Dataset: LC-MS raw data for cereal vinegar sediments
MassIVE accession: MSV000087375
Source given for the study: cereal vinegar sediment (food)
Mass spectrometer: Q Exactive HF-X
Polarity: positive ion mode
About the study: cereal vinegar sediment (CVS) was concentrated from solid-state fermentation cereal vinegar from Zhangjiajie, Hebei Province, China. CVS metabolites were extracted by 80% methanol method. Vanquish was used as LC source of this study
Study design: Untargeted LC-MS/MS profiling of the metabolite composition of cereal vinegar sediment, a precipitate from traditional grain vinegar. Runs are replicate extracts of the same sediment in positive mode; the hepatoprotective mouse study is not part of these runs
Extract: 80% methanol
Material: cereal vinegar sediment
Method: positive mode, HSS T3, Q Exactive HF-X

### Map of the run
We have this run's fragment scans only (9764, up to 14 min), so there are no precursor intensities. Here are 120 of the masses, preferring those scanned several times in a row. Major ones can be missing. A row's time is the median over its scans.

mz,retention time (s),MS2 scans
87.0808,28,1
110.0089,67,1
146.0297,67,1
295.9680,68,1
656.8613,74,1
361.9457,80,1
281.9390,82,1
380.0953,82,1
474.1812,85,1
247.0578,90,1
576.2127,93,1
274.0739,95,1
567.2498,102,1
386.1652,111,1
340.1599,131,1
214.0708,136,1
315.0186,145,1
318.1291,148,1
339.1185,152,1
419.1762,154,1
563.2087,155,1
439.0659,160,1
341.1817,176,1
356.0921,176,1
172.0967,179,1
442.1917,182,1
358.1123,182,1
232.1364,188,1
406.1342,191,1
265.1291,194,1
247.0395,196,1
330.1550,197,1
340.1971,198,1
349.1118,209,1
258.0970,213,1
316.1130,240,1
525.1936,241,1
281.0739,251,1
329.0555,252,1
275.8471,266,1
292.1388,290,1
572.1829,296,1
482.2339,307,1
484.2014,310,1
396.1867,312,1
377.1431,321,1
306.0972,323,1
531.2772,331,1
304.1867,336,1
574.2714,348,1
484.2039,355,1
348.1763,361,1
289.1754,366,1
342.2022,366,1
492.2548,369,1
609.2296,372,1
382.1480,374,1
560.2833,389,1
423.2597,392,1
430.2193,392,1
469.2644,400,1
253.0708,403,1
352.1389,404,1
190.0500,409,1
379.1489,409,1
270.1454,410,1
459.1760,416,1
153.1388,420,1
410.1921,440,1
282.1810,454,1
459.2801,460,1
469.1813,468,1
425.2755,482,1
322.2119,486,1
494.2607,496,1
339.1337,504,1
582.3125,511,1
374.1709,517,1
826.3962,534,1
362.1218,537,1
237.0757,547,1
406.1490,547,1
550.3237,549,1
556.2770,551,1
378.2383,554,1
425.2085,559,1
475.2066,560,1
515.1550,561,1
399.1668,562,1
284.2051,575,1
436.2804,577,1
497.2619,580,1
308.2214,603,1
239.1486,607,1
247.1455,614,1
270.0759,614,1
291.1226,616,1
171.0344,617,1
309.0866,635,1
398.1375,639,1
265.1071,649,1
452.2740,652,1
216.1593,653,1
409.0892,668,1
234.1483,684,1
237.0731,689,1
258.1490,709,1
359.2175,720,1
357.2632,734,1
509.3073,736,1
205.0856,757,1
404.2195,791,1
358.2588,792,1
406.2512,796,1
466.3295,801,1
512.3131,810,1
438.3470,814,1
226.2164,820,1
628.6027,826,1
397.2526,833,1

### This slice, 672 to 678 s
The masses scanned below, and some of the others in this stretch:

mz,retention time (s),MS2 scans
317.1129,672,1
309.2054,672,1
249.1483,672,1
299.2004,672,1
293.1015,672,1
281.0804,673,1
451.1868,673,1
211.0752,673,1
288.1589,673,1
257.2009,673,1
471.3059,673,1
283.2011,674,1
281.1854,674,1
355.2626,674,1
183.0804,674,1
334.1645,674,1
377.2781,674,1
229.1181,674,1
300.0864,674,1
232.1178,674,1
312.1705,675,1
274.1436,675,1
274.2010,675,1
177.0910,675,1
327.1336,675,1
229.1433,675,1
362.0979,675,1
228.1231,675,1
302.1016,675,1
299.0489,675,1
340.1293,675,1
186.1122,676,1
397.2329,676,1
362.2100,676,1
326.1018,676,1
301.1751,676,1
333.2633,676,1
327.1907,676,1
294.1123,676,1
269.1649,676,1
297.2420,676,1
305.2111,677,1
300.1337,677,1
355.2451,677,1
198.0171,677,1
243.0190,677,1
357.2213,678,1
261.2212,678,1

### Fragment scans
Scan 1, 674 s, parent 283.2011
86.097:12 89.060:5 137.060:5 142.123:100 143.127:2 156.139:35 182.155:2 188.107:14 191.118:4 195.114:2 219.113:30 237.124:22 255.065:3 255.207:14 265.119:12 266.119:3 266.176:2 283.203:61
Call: Likely formula C15H26N2O3 ([M+H]+, ion C15H27N2O3+). Estimated probability 0.81.
Fragment ions: 86.097 C5H12N+ (loss of C10H15NO3) | 137.060 C8H9O2+ (loss of C7H18N2O) | 142.123 C8H16NO+ (loss of C7H11NO2) | 156.139 C9H18NO+ (loss of C6H9NO2) | 188.107 C12H14NO+ | 255.207 C14H27N2O2+ (loss of CO) | 283.203 C15H27N2O3+ (precursor)

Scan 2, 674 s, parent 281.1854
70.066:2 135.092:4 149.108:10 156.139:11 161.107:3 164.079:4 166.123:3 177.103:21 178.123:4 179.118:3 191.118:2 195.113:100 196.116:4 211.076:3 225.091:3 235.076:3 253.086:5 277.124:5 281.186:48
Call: Ion formula probably C15H25N2O3+. A better scan would help confirm this. Estimated probability 0.88.
Fragment ions: 149.108 C9H13N2+ (loss of C6H12O3) | 156.139 C9H18NO+ (loss of C6H7NO2) | 177.103 C10H13N2O+ (loss of C5H12O2) | 195.113 C10H15N2O2+ (loss of C5H10O) | 281.186 C15H25N2O3+ (precursor)

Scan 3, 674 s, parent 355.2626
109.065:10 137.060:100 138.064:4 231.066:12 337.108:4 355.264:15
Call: Ion formula probably C24H35O2+. The call may need more than this one scan. Estimated probability 0.61.
Fragment ions: 109.065 C7H9O+ | 137.060 C8H9O2+ | 355.264 C24H35O2+ (precursor)
Structure candidates for C24H38O4 [M+H-2H2O]+, most likely first: Apocholic acid, CC(CCC(=O)O)C1CCC2=C3CCC4CC(O)CCC4(C)C3CC(O)C21C: 0.12 | none of these: 0.88

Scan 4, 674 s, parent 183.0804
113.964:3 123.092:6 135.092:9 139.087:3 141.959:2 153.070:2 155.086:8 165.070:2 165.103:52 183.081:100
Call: The ion is C13H11O+. May be an in-source fragment.

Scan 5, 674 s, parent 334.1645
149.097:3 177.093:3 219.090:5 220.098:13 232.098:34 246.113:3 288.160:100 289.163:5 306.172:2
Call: Likely formula C18H23NO5 ([M+H]+, ion C18H24NO5+). Estimated probability 0.93.
Fragment ions: 220.098 C12H14NO3+ (loss of C6H10O2) | 232.098 C13H14NO3+ (loss of C5H10O2) | 288.160 C17H22NO3+ (loss of CH2O2)

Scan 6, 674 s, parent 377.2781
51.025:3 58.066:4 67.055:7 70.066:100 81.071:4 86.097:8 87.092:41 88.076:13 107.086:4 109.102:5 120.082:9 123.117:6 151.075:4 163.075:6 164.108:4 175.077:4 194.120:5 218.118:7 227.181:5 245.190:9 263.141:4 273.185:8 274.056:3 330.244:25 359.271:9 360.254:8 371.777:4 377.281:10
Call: The ion is C22H37N2O3+. Estimated probability 0.99.
Fragment ions: 67.055 C5H7+ | 70.066 C4H8N+ | 86.097 C5H12N+ | 87.092 C4H11N2+ | 88.076 C4H10NO+ | 107.086 C8H11+ | 109.102 C8H13+ | 120.082 C8H10N+ | 123.117 C9H15+ | 151.075 C9H11O2+ | 163.075 C10H11O2+ | 175.077 C11H11O2+ | 218.118 C13H16NO2+ (loss of C9H21NO) | 227.181 C17H23+ (loss of C5H14N2O3) | 245.190 C17H25O+ (loss of C5H12N2O2) | 263.141 C14H19N2O3+ (loss of C8H18) | 273.185 C18H25O2+ (loss of C4H12N2O) | 330.244 C21H32NO2+ (loss of CH5NO) | 359.271 C22H35N2O2+ (loss of H2O) | 360.254 C22H34NO3+ (loss of NH3) | 377.281 C22H37N2O3+ (precursor)

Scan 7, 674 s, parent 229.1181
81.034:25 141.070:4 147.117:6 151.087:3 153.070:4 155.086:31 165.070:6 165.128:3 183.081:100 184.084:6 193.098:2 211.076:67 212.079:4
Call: The ion is C10H17N2O4+. A better scan would help confirm this. Some main peaks are unassigned, so the spectrum may be mixed.

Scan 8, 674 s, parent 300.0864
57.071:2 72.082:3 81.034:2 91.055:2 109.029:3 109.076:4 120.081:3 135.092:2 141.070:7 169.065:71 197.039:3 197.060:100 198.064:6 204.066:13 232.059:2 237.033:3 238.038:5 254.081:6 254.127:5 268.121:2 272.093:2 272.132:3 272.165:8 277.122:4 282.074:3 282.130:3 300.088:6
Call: The ion is C16H14NO5+. Estimated probability 0.96.
Fragment ions: 141.070 C11H9+ (loss of C5H5NO5) | 169.065 C12H9O+ (loss of C4H5NO4) | 197.060 C13H9O2+ (loss of C3H5NO3) | 204.066 C11H10NO3+ (loss of C5H4O2) | 254.081 C15H12NO3+ (loss of CH2O2) | 300.088 C16H14NO5+ (precursor)

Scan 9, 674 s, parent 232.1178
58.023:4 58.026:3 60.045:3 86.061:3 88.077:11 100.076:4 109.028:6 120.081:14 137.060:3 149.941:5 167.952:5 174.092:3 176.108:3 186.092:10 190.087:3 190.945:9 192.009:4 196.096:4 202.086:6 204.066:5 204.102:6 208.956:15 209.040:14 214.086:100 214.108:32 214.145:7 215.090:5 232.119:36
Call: Ion formula probably C10H18NO5+. The call may need more than this one scan.

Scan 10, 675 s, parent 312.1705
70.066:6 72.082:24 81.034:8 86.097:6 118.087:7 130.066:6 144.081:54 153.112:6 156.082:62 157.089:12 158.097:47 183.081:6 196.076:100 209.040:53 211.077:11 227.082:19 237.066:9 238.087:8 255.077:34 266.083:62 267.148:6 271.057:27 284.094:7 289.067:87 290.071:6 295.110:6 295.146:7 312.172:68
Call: Fragments with one fitting formula: 158.097 C11H12N+, 156.082 C11H10N+, 144.081 C10H10N+, 130.066 C9H8N+, 118.087 C5H12NO2+, 86.097 C5H12N+, 81.034 C5H5O+, 72.082 C4H10N+, 70.066 C4H8N+. Formula: undetermined. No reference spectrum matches.

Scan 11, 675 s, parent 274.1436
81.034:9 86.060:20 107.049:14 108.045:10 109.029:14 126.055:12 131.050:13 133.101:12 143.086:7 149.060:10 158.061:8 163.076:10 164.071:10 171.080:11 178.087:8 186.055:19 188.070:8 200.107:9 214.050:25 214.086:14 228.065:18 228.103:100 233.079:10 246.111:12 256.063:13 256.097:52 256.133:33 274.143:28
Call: Likely formula C16H19NO3 ([M+H]+, ion C16H20NO3+). Estimated probability 0.83.
Fragment ions: 81.034 C5H5O+ (loss of C11H15NO2) | 86.060 C4H8NO+ (loss of C12H12O2) | 107.049 C7H7O+ (loss of C9H13NO2) | 108.045 C6H6NO+ (loss of C10H14O2) | 109.029 C6H5O2+ (loss of C10H15NO) | 126.055 C6H8NO2+ (loss of C10H12O) | 131.050 C9H7O+ (loss of C7H13NO2) | 133.101 C10H13+ (loss of C6H7NO3) | 143.086 C11H11+ (loss of C5H9NO3) | 149.060 C9H9O2+ (loss of C7H11NO) | 158.061 C10H8NO+ (loss of C6H12O2) | 163.076 C10H11O2+ (loss of C6H9NO) | 164.071 C9H10NO2+ (loss of C7H10O) | 171.080 C12H11O+ (loss of C4H9NO2) | 178.087 C10H12NO2+ (loss of C6H8O) | 186.055 C11H8NO2+ (loss of C5H12O) | 200.107 C13H14NO+ (loss of C3H6O2) | 228.103 C14H14NO2+ (loss of C2H6O) | 274.143 C16H20NO3+ (precursor)

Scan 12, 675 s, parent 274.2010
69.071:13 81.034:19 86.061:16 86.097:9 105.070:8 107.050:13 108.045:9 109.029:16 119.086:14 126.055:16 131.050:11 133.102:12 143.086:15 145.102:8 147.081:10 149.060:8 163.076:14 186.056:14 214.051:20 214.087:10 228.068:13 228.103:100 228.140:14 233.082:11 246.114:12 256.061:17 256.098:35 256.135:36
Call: Ion formula probably C14H28NO4+. The call may need more than this one scan.

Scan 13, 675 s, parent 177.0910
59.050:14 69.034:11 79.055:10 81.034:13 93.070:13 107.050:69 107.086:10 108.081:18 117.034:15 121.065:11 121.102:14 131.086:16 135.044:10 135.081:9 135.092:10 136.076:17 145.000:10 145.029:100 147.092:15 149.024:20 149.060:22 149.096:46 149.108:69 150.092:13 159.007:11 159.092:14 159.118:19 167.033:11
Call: Ion formula probably C11H13O2+.

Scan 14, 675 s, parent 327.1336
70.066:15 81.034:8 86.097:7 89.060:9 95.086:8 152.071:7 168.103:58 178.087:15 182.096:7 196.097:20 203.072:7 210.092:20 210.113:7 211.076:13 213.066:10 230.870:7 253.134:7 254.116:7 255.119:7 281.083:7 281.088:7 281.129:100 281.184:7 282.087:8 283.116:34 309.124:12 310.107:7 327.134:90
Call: Likely formula C18H18N2O4 ([M+H]+, ion C18H19N2O4+). Estimated probability 0.84.
Fragment ions: 70.066 C4H8N+ | 81.034 C5H5O+ | 86.097 C5H12N+ | 95.086 C7H11+ | 152.071 C8H10NO2+ (loss of C10H9NO2) | 168.103 C9H14NO2+ (loss of C9H5NO2) | 178.087 C10H12NO2+ (loss of C8H7NO2) | 196.097 C10H14NO3+ (loss of C8H5NO) | 203.072 C12H11O3+ (loss of C6H8N2O) | 210.092 C14H12NO+ (loss of C4H7NO3) | 211.076 C14H11O2+ (loss of C4H8N2O2) | 213.066 C12H9N2O2+ (loss of C6H10O2) | 253.134 C16H17N2O+ (loss of C2H2O3) | 281.083 C17H13O4+ (loss of CH6N2) | 281.129 C17H17N2O2+ (loss of CH2O2) | 309.124 C18H17N2O3+ (loss of H2O) | 327.134 C18H19N2O4+ (precursor)
Structure candidates for C18H18N2O4 [M+H]+, most likely first: O=C1NC(Cc2ccc(O)cc2)C(=O)NC1Cc1ccc(O)cc1: 0.39 | none of these: 0.61

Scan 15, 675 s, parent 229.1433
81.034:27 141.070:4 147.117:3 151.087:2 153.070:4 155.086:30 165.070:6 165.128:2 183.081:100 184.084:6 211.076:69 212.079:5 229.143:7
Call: Ion formula probably C12H21O4+. Another ion of the same compound would help confirm this. Some main peaks are unassigned, so the spectrum may be mixed.

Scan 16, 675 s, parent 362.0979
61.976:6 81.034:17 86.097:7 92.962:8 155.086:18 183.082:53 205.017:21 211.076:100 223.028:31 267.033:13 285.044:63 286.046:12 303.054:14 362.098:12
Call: Fragments with one fitting formula: 155.086 C12H11+, 86.097 C5H12N+, 81.034 C5H5O+. Formula: undetermined. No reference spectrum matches.

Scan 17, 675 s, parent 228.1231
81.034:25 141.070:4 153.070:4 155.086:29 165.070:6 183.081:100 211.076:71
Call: Fragments with one fitting formula: 81.034 C5H5O+. Formula: undetermined. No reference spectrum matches.

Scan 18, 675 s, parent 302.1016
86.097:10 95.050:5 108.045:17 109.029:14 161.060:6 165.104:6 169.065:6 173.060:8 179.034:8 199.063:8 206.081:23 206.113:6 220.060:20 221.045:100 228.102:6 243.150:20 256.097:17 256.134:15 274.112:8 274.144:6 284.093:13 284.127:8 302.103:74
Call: Ion formula probably C16H16NO5+. Estimated probability 0.61.
Fragment ions: 95.050 C6H7O+ | 108.045 C6H6NO+ (loss of C10H10O4) | 109.029 C6H5O2+ (loss of C10H11NO3) | 161.060 C10H9O2+ (loss of C6H7NO3) | 169.065 C12H9O+ (loss of C4H7NO4) | 173.060 C11H9O2+ (loss of C5H7NO3) | 179.034 C9H7O4+ (loss of C7H9NO) | 206.081 C11H12NO3+ (loss of C5H4O2) | 221.045 C11H9O5+ (loss of C5H7N) | 256.097 C15H14NO3+ (loss of CH2O2) | 284.093 C16H14NO4+ (loss of H2O) | 302.103 C16H16NO5+ (precursor)

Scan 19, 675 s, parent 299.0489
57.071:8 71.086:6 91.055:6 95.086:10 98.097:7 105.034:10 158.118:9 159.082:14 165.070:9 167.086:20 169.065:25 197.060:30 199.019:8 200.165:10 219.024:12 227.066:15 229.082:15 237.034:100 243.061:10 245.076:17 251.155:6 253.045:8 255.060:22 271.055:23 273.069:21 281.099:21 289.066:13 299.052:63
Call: Mass differences fit CO to 271.055, CO2 to 255.060. Fragments with one fitting formula: 98.097 C6H12N+, 95.086 C7H11+, 91.055 C7H7+, 71.086 C5H11+, 57.071 C4H9+. Ranked ion formulas (unconfirmed): C15H11N2O3S+, score 0.43. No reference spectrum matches.

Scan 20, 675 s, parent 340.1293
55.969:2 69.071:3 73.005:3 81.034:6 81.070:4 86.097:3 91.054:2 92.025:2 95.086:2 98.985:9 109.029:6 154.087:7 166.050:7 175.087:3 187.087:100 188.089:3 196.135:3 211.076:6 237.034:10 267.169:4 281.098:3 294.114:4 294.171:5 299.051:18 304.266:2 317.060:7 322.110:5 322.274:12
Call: Fragments with one fitting formula: 154.087 C8H12NO2+, 109.029 C6H5O2+, 81.034 C5H5O+. Ranked ion formulas (unconfirmed): C18H18N3O4+, score 0.40. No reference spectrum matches.

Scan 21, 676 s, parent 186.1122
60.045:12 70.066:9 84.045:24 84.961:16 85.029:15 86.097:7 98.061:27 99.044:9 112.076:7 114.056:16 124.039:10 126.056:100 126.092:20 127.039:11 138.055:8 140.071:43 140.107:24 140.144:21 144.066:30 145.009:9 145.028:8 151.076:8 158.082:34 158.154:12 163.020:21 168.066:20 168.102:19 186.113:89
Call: The ion is C9H16NO3+. Estimated probability 0.98.
Fragment ions: 60.045 C2H6NO+ (loss of C7H10O2) | 70.066 C4H8N+ (loss of C5H8O3) | 84.045 C4H6NO+ (loss of C5H10O2) | 85.029 C4H5O2+ (loss of C5H11NO) | 86.097 C5H12N+ (loss of C4H4O3) | 98.061 C5H8NO+ (loss of C4H8O2) | 99.044 C5H7O2+ (loss of C4H9NO) | 112.076 C6H10NO+ (loss of C3H6O2) | 114.056 C5H8NO2+ (loss of C4H8O) | 124.039 C6H6NO2+ | 126.056 C6H8NO2+ (loss of C3H8O) | 126.092 C7H12NO+ (loss of C2H4O2) | 127.039 C6H7O3+ (loss of C3H9N) | 138.055 C7H8NO2+ | 140.071 C7H10NO2+ (loss of C2H6O) | 140.107 C8H14NO+ (loss of CH2O2) | 144.066 C6H10NO3+ (loss of C3H6) | 151.076 C9H11O2+ (loss of H2O + NH3) | 158.082 C7H12NO3+ (loss of C2H4) | 168.102 C9H14NO2+ (loss of H2O) | 186.113 C9H16NO3+ (precursor)

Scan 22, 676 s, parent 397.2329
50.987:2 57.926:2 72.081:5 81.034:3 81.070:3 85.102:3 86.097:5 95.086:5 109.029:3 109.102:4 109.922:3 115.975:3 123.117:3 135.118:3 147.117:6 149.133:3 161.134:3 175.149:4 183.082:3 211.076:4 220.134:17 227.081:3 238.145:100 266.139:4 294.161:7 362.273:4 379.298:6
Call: Ranked ion formulas (unconfirmed): C20H33N2O6+, score 0.50. If right, neutral C20H32N2O6, [M+H]+. If C20H33N2O6+: peaks explained: 266.139 C14H20NO4+, 238.145 C13H20NO3+, 220.134 C13H18NO2+, 211.076 C14H11O2+, 147.117 C11H15+, 95.086 C7H11+, 86.097 C5H12N+, 72.081 C4H10N+. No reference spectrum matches.

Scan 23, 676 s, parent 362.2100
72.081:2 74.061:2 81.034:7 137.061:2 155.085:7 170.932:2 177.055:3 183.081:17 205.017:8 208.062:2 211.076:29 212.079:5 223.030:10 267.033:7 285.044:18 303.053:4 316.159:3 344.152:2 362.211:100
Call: Fragments with one fitting formula: 137.061 C8H9O2+, 81.034 C5H5O+, 74.061 C3H8NO+, 72.081 C4H10N+. Formula: undetermined. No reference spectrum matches.

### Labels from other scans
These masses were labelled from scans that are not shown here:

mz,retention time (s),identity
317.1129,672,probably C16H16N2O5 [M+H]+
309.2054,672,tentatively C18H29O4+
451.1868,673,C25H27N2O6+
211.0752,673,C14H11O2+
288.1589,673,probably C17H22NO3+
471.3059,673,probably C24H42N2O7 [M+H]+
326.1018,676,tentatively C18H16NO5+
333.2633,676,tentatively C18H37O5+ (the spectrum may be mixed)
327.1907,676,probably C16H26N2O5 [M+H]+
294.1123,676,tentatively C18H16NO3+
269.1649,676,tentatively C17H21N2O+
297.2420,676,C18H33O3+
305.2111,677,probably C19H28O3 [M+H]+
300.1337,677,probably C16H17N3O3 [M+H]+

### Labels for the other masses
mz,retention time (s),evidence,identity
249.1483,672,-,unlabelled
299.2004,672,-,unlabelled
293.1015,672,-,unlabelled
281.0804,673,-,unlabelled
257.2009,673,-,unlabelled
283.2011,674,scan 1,probably C15H26N2O3 [M+H]+
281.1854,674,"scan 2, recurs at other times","tentatively C15H25N2O3+ (perhaps background, or a peak's tail)"
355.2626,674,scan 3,tentatively C24H35O2+
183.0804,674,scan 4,probably C13H11O+
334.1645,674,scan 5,probably C18H23NO5 [M+H]+
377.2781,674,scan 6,C22H37N2O3+
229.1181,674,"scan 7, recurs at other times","probably C10H17N2O4+ (the spectrum may be mixed) (perhaps background, or a peak's tail)"
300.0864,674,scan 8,C16H14NO5+
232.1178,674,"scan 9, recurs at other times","tentatively C10H18NO5+ (perhaps background, or a peak's tail)"
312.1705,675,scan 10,unlabelled
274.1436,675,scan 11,probably C16H19NO3 [M+H]+
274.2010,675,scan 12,tentatively C14H28NO4+
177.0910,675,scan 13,tentatively C11H13O2+
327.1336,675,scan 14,probably C18H18N2O4 [M+H]+
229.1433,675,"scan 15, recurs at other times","tentatively C12H21O4+ (the spectrum may be mixed) (perhaps background, or a peak's tail)"
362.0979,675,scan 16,unlabelled
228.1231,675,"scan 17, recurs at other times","unlabelled (perhaps background, or a peak's tail)"
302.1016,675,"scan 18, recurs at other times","tentatively C16H16NO5+ (perhaps background, or a peak's tail)"
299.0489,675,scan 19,unlabelled
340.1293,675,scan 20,unlabelled
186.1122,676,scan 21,C9H16NO3+
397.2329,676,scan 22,unlabelled
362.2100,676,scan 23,unlabelled
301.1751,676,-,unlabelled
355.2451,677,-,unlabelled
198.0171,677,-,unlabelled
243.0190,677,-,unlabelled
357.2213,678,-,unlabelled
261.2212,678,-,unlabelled